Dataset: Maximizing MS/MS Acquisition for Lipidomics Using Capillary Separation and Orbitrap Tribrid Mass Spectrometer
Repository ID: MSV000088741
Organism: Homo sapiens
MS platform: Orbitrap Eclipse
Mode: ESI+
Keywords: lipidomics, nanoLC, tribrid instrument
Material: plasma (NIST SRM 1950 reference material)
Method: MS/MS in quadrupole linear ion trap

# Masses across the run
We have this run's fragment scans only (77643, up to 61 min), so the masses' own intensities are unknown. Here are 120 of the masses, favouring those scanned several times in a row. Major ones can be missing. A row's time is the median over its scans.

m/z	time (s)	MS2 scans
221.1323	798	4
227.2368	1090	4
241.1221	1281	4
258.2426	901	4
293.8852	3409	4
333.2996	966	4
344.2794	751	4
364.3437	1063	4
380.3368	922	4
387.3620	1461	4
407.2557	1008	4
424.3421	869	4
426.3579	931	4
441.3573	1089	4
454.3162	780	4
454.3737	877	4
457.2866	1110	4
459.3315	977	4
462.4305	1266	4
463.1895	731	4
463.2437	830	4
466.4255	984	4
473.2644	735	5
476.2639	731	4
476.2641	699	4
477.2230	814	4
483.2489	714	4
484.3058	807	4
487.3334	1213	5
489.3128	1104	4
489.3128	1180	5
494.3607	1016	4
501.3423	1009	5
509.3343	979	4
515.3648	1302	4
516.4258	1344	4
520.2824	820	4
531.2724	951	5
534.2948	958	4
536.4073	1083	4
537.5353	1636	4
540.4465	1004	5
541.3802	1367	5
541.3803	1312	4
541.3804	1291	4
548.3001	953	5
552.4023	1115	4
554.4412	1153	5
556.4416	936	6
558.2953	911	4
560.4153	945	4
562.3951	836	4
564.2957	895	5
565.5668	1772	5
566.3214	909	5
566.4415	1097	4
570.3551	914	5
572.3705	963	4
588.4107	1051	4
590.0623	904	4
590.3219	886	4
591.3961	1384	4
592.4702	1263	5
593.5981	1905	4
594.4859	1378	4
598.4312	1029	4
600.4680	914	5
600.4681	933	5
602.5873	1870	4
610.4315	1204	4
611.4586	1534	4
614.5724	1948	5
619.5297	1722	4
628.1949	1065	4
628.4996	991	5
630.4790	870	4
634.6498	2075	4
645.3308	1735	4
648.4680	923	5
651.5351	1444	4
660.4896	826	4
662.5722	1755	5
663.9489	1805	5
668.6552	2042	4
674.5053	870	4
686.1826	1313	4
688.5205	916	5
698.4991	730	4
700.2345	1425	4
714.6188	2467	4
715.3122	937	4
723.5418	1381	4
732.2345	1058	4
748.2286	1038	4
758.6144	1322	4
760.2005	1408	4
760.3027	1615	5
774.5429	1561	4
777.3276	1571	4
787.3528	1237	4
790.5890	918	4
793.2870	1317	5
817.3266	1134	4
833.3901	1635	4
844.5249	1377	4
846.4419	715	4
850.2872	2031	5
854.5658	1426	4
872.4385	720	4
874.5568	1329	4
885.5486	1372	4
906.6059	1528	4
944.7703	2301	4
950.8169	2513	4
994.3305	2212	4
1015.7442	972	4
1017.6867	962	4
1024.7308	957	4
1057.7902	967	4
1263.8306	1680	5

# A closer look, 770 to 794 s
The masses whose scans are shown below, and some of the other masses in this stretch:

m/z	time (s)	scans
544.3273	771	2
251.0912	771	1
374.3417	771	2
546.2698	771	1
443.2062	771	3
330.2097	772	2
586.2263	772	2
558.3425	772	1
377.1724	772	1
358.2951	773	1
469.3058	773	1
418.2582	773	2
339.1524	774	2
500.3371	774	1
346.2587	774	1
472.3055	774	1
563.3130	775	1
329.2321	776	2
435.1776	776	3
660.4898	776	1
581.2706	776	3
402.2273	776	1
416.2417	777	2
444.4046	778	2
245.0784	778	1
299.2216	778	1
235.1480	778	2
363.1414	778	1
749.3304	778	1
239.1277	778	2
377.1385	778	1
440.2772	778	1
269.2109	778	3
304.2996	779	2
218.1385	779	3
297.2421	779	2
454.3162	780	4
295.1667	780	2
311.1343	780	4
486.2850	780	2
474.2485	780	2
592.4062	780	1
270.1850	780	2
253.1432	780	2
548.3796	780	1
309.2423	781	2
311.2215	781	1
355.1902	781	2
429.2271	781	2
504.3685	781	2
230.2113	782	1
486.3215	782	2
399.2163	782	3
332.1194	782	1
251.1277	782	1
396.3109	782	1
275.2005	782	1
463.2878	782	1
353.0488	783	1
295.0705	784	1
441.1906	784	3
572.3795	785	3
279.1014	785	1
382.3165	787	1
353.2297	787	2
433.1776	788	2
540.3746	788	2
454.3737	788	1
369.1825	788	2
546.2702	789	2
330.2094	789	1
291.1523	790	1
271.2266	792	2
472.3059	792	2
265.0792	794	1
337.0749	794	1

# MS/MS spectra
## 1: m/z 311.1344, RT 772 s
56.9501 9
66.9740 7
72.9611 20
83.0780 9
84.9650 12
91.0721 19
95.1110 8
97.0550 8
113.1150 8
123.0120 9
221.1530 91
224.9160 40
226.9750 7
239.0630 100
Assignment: Reads as siloxane background ion. This scan alone may not settle the call.

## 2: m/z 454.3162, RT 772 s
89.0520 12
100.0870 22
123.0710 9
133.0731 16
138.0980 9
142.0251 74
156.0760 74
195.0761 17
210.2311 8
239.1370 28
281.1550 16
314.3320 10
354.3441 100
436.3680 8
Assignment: No confident match or formula.

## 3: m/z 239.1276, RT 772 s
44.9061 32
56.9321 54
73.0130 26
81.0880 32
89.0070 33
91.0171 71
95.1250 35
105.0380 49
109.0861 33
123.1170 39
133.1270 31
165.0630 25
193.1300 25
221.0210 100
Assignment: Ion formula probably C13H19O4+. Much of the strong signal is not assigned to this ion.

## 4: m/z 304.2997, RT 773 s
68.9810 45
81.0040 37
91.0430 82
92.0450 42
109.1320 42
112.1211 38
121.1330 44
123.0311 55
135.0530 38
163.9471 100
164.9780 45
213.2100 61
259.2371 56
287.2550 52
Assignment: Unassigned.

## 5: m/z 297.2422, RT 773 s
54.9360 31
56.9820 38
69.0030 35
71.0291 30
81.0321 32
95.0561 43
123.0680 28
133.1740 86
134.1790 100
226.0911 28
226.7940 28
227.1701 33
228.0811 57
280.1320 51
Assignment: No confident match or formula.

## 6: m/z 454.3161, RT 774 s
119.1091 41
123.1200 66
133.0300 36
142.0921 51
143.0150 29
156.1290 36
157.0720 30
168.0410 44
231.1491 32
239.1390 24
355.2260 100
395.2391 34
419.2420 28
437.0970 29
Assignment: Ion formula probably C25H44NO6+. This scan alone may not settle the call. Much of the strong signal is not assigned to this ion.

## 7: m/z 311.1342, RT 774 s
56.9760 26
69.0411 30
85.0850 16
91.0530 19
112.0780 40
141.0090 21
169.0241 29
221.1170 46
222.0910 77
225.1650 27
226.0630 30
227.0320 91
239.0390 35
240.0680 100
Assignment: Reads as siloxane background ion. This scan alone may not settle the call.

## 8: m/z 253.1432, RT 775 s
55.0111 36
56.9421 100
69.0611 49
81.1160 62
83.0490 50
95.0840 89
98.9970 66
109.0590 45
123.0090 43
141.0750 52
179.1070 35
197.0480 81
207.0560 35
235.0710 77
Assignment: No confident match or formula.

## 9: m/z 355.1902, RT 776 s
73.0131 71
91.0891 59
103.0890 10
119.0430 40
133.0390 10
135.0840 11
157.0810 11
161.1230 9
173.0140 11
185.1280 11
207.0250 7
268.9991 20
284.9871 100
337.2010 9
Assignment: Reads as siloxane background ion. This scan alone may not settle the call.

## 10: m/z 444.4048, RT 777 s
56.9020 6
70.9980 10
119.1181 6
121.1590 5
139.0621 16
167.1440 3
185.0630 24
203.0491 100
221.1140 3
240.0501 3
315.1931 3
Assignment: Ion formula probably C26H54NO4+. This scan alone may not settle the call.

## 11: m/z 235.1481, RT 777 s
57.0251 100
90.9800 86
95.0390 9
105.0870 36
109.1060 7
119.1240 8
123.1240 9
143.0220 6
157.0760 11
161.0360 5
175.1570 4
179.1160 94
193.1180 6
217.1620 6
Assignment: Ion formula probably C18H19+. This scan alone may not settle the call. Much of the strong signal is not assigned to this ion.

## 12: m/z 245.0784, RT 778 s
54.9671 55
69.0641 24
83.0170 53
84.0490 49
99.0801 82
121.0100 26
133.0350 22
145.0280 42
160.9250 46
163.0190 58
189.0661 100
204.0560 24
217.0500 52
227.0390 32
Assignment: Unassigned.

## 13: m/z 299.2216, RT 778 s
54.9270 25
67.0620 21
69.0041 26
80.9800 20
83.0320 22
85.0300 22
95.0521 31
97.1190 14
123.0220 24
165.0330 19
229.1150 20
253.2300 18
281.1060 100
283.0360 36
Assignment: Not annotated.

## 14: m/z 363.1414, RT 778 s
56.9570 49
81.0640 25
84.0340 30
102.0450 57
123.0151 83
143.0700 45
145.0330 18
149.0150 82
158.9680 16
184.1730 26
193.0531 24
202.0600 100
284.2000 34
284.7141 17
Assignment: Ion formula probably C17H24NaO7+.

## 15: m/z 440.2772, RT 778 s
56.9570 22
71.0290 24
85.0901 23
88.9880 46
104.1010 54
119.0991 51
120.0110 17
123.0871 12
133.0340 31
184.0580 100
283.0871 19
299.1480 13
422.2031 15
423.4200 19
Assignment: Ion formula probably C20H43NO7P+.

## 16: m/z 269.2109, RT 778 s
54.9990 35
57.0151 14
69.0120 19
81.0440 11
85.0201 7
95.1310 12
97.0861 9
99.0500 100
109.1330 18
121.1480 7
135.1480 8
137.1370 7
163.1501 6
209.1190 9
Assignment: Composition C16H29O3+; not identified further. This scan alone may not settle the call. Much of the strong signal is not assigned to this ion.

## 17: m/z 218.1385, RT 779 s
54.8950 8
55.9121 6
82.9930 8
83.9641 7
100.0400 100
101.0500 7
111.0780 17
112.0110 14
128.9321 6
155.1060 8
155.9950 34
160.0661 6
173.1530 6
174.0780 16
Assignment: Ion formula probably C10H20NO4+.
Fragment ions:
- m/z 100.0400 C4H6NO2+ (C6H14O2 lost)
- m/z 155.1060 C9H15O2+ (CH5NO2 lost)

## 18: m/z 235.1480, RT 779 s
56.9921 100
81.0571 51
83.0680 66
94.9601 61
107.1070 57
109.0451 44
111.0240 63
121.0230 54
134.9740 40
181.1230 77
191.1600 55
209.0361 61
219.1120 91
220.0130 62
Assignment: Ion formula probably C18H19+. This scan alone may not settle the call. Much of the strong signal is not assigned to this ion.

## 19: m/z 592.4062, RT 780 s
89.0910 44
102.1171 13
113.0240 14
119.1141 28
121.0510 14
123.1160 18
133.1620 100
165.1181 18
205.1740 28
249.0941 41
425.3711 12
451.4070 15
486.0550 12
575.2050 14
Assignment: Unassigned.

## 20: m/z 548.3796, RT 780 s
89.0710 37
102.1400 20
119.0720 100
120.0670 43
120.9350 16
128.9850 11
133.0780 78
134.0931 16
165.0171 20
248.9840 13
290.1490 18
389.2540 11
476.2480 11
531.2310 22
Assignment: Unassigned.

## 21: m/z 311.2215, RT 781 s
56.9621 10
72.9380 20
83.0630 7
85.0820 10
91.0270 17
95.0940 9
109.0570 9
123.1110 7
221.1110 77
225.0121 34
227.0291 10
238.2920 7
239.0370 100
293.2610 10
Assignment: Reads as siloxane background ion. This scan alone may not settle the call.

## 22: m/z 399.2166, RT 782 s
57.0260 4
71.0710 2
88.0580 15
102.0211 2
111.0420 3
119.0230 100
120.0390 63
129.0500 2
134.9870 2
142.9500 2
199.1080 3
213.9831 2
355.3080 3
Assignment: Ion formula probably C24H31O5+. This scan alone may not settle the call. Much of the strong signal is not assigned to this ion.

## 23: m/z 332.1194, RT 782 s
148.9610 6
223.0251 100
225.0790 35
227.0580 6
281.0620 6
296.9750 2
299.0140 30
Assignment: Reads as siloxane background ion. This scan alone may not settle the call.

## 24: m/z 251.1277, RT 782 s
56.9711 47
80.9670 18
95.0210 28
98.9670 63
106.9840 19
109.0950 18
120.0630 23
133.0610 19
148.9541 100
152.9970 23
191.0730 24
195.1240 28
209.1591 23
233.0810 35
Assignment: Ion formula probably C14H19O4+. Much of the strong signal is not assigned to this ion.

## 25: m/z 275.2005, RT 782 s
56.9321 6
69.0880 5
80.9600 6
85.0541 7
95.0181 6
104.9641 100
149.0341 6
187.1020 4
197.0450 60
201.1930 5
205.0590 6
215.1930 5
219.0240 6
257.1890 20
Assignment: Ion formula probably C18H27O2+. Much of the strong signal is not assigned to this ion.

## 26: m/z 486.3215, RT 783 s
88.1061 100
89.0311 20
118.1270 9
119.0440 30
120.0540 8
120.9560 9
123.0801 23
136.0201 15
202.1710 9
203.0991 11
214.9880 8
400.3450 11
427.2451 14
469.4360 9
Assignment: Ion formula probably C29H44NO5+. Much of the strong signal is not assigned to this ion.

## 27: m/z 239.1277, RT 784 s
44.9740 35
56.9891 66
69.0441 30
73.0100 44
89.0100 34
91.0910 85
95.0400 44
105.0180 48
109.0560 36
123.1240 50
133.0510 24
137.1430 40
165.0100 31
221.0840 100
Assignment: Ion formula probably C13H19O4+. This ion alone may not settle the call. Much of the strong signal is not assigned to this ion.

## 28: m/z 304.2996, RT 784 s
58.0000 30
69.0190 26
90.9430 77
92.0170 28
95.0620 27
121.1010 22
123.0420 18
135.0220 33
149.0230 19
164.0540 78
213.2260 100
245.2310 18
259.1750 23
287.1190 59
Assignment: Unknown.

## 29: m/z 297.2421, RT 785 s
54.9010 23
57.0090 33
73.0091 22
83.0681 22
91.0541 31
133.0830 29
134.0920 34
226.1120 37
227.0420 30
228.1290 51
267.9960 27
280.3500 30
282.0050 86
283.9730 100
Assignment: Not annotated.

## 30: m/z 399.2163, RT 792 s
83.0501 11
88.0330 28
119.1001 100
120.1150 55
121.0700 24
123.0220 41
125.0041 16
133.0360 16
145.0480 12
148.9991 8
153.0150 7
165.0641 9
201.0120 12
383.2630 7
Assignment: Ion formula probably C24H31O5+. This scan alone may not settle the call. Much of the strong signal is not assigned to this ion.

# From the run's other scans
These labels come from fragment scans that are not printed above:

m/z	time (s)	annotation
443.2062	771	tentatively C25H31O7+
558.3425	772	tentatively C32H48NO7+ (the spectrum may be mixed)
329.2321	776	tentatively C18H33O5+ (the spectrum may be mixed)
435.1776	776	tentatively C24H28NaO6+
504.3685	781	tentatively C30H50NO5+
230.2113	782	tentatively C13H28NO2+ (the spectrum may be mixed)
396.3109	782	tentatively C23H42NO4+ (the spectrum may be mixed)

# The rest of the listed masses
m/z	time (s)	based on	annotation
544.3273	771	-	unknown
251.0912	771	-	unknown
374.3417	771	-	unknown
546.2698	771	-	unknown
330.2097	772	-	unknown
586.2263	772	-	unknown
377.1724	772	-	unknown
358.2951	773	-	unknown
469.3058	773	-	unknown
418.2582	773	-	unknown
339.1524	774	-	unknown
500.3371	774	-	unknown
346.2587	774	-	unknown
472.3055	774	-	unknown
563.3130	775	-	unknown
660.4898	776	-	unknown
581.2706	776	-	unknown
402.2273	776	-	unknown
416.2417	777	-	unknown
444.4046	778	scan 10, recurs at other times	tentatively C26H54NO4+ (perhaps background, or a peak's tail)
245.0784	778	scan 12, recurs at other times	unknown (perhaps background, or a peak's tail)
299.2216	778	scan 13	unknown
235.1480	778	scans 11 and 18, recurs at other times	tentatively C18H19+ (the spectrum may be mixed) (perhaps background, or a peak's tail)
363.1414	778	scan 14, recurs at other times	tentatively C17H24NaO7+ (perhaps background, or a peak's tail)
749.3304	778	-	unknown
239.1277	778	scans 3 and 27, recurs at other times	tentatively C13H19O4+ (the spectrum may be mixed) (perhaps background, or a peak's tail)
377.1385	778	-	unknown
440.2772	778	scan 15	tentatively C20H43NO7P+
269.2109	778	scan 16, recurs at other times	probably C16H29O3+ (the spectrum may be mixed) (perhaps background, or a peak's tail)
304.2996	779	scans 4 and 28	unknown
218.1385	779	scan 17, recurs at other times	tentatively C10H20NO4+ (perhaps background, or a peak's tail)
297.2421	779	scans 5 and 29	unknown
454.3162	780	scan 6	tentatively C25H44NO6+ (the spectrum may be mixed)
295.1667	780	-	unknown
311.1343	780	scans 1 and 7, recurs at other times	probably a siloxane background ion (perhaps background, or a peak's tail)
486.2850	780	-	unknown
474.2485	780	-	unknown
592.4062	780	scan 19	unknown
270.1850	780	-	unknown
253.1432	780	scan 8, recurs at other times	unknown (perhaps background, or a peak's tail)
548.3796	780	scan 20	unknown
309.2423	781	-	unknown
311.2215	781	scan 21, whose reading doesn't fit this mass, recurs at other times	unknown (perhaps background, or a peak's tail)
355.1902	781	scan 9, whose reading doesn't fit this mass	unknown
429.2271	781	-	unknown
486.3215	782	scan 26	tentatively C29H44NO5+ (the spectrum may be mixed)
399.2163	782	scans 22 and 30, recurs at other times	tentatively C24H31O5+ (the spectrum may be mixed) (perhaps background, or a peak's tail)
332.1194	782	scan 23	probably a siloxane background ion
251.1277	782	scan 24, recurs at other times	tentatively C14H19O4+ (the spectrum may be mixed) (perhaps background, or a peak's tail)
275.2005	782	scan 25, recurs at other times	tentatively C18H27O2+ (the spectrum may be mixed) (perhaps background, or a peak's tail)
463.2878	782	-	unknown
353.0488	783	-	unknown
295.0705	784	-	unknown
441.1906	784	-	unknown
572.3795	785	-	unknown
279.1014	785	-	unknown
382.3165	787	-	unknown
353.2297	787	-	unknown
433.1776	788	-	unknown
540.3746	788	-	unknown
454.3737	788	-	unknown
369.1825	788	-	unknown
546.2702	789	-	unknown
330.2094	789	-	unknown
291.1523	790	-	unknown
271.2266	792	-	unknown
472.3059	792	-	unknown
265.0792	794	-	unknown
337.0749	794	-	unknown